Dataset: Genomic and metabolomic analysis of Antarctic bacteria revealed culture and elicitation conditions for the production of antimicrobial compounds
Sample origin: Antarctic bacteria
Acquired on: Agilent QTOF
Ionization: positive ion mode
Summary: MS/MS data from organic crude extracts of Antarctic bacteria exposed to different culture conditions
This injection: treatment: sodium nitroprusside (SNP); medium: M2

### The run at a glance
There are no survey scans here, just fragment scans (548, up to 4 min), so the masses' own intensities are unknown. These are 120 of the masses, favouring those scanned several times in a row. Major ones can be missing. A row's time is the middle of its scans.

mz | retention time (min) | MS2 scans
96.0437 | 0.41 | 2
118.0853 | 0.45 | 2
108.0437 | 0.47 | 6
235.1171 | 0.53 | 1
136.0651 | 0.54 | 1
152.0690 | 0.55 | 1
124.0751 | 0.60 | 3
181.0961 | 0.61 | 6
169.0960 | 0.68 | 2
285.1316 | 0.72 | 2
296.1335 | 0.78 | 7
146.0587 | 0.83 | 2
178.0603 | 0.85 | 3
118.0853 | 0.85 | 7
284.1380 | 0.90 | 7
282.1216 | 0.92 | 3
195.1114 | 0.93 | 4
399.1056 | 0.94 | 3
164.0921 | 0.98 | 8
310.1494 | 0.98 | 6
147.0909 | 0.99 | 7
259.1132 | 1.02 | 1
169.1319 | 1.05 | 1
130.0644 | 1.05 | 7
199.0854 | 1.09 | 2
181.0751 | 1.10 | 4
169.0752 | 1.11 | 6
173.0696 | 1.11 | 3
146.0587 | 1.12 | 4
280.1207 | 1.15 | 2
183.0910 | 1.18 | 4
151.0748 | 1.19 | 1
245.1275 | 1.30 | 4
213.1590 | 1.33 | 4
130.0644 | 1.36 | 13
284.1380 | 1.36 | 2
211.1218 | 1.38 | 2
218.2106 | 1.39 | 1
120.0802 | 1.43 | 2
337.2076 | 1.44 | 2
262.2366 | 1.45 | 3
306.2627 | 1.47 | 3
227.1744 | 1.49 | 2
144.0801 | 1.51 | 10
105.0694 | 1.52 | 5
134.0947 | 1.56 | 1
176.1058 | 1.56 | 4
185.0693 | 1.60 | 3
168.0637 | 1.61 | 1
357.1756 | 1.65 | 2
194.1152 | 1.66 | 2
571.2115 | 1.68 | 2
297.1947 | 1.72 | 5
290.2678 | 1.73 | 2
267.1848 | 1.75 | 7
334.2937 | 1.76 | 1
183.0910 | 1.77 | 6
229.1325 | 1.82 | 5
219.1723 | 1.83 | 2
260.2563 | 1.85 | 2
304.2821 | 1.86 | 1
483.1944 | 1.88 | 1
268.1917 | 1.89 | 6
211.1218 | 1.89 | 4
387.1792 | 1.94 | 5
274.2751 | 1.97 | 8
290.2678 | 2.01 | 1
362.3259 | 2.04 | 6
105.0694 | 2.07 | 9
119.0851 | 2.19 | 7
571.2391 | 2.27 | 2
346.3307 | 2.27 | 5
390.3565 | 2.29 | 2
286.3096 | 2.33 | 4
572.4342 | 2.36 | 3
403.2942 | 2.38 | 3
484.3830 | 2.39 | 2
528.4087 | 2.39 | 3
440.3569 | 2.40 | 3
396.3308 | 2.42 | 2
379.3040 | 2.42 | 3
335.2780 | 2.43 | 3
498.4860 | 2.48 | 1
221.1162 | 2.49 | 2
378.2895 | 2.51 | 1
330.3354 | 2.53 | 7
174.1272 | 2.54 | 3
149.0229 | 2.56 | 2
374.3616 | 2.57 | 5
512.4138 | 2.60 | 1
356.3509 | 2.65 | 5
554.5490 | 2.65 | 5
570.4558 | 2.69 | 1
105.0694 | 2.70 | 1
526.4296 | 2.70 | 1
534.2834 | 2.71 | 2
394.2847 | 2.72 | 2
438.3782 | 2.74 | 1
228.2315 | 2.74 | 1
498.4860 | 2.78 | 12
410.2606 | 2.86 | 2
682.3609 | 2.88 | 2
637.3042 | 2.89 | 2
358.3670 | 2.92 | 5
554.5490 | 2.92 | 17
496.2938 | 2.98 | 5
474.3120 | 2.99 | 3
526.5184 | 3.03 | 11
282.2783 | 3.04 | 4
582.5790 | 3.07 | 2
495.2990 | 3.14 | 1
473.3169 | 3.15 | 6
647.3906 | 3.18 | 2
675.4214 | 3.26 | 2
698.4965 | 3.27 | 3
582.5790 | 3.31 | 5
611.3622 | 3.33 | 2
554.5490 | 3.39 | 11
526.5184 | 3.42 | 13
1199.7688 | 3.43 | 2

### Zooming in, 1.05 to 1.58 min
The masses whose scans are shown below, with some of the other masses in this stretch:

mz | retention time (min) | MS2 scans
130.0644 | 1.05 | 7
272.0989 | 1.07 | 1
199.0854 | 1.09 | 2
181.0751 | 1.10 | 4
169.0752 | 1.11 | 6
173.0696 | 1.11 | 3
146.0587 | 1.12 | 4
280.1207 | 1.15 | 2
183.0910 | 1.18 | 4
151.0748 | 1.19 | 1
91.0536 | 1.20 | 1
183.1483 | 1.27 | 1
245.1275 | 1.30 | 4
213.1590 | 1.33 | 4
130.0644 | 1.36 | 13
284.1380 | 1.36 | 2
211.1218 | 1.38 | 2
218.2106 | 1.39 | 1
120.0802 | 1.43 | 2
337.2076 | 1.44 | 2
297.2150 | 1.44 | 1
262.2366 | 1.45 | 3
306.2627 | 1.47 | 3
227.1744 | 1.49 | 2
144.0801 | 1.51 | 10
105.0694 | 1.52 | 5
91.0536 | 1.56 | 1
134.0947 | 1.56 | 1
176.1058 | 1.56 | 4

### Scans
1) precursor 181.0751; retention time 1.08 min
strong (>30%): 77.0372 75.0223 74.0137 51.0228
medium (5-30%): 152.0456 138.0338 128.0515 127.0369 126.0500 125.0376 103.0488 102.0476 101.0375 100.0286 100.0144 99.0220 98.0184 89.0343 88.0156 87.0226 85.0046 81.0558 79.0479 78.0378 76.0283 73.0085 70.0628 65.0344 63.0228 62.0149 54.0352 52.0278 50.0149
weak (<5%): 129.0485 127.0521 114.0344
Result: Ion formula C12H9N2+; adduct and structure open.
Fragment ions: 101.0375 C8H5+ (loss of C4H4N2); 77.0372 C6H5+; 63.0228 C5H3+; 54.0352 C3H4N+; 51.0228 C4H3+

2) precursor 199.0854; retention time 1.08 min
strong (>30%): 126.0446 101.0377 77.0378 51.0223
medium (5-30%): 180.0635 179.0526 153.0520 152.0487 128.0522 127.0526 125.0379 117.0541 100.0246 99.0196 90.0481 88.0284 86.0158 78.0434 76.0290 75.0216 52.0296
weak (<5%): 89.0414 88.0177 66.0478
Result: Ion C12H11N2O+, likely [M+H]+ of C12H10N2O; structure open.
Fragment ions: 152.0487 C11H6N+ (loss of CH5NO); 127.0526 C10H7+ (loss of C2H4N2O); 101.0377 C8H5+ (loss of C4H6N2O); 77.0378 C6H5+; 51.0223 C4H3+

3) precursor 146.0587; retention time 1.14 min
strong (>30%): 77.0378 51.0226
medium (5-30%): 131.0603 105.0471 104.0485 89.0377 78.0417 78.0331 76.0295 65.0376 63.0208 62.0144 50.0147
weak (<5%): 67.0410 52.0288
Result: Ion formula C9H8NO+; adduct and structure open.
Fragment ions: 104.0485 C7H6N+ (loss of C2H2O); 89.0377 C7H5+ (loss of C2H3NO); 78.0331 C5H4N+ (loss of C4H4O); 77.0378 C6H5+ (loss of C3H3NO); 65.0376 C5H5+ (loss of C4H3NO); 51.0226 C4H3+ (loss of C5H5NO)

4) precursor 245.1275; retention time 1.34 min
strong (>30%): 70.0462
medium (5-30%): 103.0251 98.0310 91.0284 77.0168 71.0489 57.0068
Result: Tentative composition C14H17N2O2+. This scan alone may not settle the call. Some main peaks are unassigned, so the spectrum may be mixed.

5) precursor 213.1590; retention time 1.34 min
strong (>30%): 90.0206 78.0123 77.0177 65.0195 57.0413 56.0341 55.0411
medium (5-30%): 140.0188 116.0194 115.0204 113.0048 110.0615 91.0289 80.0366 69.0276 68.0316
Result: Tentative composition C11H21N2O2+. This scan alone may not settle the call. Some main peaks are unassigned, so the spectrum may be mixed.

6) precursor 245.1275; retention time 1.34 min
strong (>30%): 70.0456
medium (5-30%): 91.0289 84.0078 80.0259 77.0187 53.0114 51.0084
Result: Tentative composition C14H17N2O2+. This scan alone may not settle the call. Some main peaks are unassigned, so the spectrum may be mixed.

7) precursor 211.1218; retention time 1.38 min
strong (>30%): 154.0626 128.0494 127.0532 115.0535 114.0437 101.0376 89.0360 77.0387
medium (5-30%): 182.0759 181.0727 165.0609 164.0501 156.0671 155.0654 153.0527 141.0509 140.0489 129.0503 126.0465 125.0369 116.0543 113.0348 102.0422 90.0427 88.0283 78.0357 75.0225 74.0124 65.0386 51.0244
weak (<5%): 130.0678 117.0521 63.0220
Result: Ion C14H15N2+, likely [M+H]+ of C14H14N2; structure open. This scan alone may not settle the call.
Fragment ions: 140.0489 C10H6N+ (loss of C4H9N); 128.0494 C9H6N+ (loss of C5H9N); 127.0532 C10H7+ (loss of C4H8N2); 115.0535 C9H7+ (loss of C5H8N2); 101.0376 C8H5+; 77.0387 C6H5+; 65.0386 C5H5+; 63.0220 C5H3+

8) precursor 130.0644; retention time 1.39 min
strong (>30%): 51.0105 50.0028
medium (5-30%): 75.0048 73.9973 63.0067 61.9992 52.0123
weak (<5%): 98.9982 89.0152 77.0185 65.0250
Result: Likely Quinoline, c1ccc2ncccc2c1 (C9H7N, [M+H]+).
Possible structures for C9H7N [M+H]+ (probability): Quinoline, c1ccc2ncccc2c1: 0.74; Isoquinoline, c1ccc2cnccc2c1: 0.06; something else: 0.20
Fragment ions: 50.0028 C3N+ (loss of C6H8)

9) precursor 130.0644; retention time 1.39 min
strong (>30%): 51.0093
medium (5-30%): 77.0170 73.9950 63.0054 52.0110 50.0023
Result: Likely Quinoline, c1ccc2ncccc2c1 (C9H7N, [M+H]+).
Possible structures for C9H7N [M+H]+ (probability): Quinoline, c1ccc2ncccc2c1: 0.74; Isoquinoline, c1ccc2cnccc2c1: 0.06; something else: 0.20
Fragment ions: 50.0023 C3N+ (loss of C6H8)

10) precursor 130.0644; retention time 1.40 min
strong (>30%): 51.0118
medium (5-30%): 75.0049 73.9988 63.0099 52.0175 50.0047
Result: Tentative composition C9H8N+.

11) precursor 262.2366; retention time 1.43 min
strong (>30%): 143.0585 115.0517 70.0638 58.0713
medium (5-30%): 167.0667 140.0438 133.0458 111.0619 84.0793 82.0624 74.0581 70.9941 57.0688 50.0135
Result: Ion formula C14H32NO3+; adduct and structure open. This scan alone may not settle the call. Some main peaks are unassigned, so the spectrum may be mixed.

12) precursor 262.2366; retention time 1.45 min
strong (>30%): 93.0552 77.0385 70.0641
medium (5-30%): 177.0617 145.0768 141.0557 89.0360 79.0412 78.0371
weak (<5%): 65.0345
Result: Tentative composition C14H32NO3+. This scan alone may not settle the call.
Possible structures for C14H28O3 [M+NH4]+ (probability): 2-hydroxyethyl dodecanoate, CCCCCCCCCCCC(=O)OCCO: 0.12; 14-hydroxytetradecanoate, O=C(O)CCCCCCCCCCCCCO: 0.04; something else: 0.84
Fragment ions: 93.0552 C3H9O3+; 77.0385 C6H5+; 70.0641 C4H8N+

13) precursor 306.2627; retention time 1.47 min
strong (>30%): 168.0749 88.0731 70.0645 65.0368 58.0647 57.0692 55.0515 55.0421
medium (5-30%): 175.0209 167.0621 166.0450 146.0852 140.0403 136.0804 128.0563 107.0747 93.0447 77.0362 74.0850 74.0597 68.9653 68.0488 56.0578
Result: Ion C16H36NO4+, likely [M+H]+ of C16H35NO4; structure open.
Possible structures for C16H35NO4 [M+H]+ (probability): 2-[2-[2-(2-hydroxyethoxy)ethyl-octylamino]ethoxy]ethanol, CCCCCCCCN(CCOCCO)CCOCCO: 0.14; something else: 0.86
Fragment ions: 74.0597 C3H8NO+; 70.0645 C4H8N+; 68.0488 C4H6N+; 65.0368 C5H5+; 58.0647 C3H8N+; 57.0692 C4H9+

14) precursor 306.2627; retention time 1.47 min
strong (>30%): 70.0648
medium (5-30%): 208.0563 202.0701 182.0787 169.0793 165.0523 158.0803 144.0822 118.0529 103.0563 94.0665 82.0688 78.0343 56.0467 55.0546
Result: Tentative composition C16H36NO4+. This scan alone may not settle the call.
Possible structures for C16H35NO4 [M+H]+ (probability): 2-[2-[2-(2-hydroxyethoxy)ethyl-octylamino]ethoxy]ethanol, CCCCCCCCN(CCOCCO)CCOCCO: 0.12; something else: 0.88
Fragment ions: 78.0343 C5H4N+; 70.0648 C4H8N+; 55.0546 C4H7+

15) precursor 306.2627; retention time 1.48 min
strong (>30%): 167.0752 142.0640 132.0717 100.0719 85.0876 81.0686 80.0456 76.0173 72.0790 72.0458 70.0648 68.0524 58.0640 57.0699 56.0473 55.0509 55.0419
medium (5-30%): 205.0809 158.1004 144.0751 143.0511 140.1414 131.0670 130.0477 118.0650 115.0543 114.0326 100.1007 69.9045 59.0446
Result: Tentative composition C16H36NO4+.

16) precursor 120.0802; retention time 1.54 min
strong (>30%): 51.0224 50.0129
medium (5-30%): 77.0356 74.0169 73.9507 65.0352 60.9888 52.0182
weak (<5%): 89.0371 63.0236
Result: Ion formula C8H10N+; adduct and structure open. This scan alone may not settle the call.
Fragment ions: 89.0371 C7H5+ (loss of CH5N); 63.0236 C5H3+ (loss of C3H7N); 51.0224 C4H3+ (loss of C4H7N)

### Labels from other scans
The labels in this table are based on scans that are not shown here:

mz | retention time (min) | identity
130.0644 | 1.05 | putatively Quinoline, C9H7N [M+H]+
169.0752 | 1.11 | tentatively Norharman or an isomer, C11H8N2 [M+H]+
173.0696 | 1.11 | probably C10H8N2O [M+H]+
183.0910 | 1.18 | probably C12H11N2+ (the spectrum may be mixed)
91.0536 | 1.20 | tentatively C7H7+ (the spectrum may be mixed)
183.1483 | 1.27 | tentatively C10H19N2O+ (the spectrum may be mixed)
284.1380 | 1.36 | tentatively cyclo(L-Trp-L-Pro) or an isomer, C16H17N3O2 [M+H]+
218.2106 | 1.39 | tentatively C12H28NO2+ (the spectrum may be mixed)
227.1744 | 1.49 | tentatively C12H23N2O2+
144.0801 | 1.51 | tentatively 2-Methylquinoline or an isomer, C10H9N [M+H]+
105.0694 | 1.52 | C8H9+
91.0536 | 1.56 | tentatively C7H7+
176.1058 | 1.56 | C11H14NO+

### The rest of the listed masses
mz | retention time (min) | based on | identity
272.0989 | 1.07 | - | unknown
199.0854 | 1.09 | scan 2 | probably C12H10N2O [M+H]+
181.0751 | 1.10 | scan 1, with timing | probably [M+H-H2O]+ of the molecule that gives 199.0854 (C12H10N2O)
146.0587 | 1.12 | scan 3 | C9H8NO+
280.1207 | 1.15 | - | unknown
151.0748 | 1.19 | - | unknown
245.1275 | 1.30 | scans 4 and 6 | tentatively C14H17N2O2+ (the spectrum may be mixed)
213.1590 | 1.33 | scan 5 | tentatively C11H21N2O2+ (the spectrum may be mixed)
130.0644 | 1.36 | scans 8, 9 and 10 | likely Quinoline, C9H7N [M+H]+
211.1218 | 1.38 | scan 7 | probably C14H14N2 [M+H]+
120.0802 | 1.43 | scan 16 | probably C8H10N+
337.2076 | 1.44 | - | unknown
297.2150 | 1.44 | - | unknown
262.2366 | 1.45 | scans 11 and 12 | probably C14H32NO3+ (the spectrum may be mixed)
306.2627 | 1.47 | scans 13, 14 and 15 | probably C16H35NO4 [M+H]+
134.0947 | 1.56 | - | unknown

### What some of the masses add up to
- At 1.09 min, 2 masses probably come from one molecule, C12H10N2O: 199.0854 [M+H]+ and 181.0751 [M+H-H2O]+.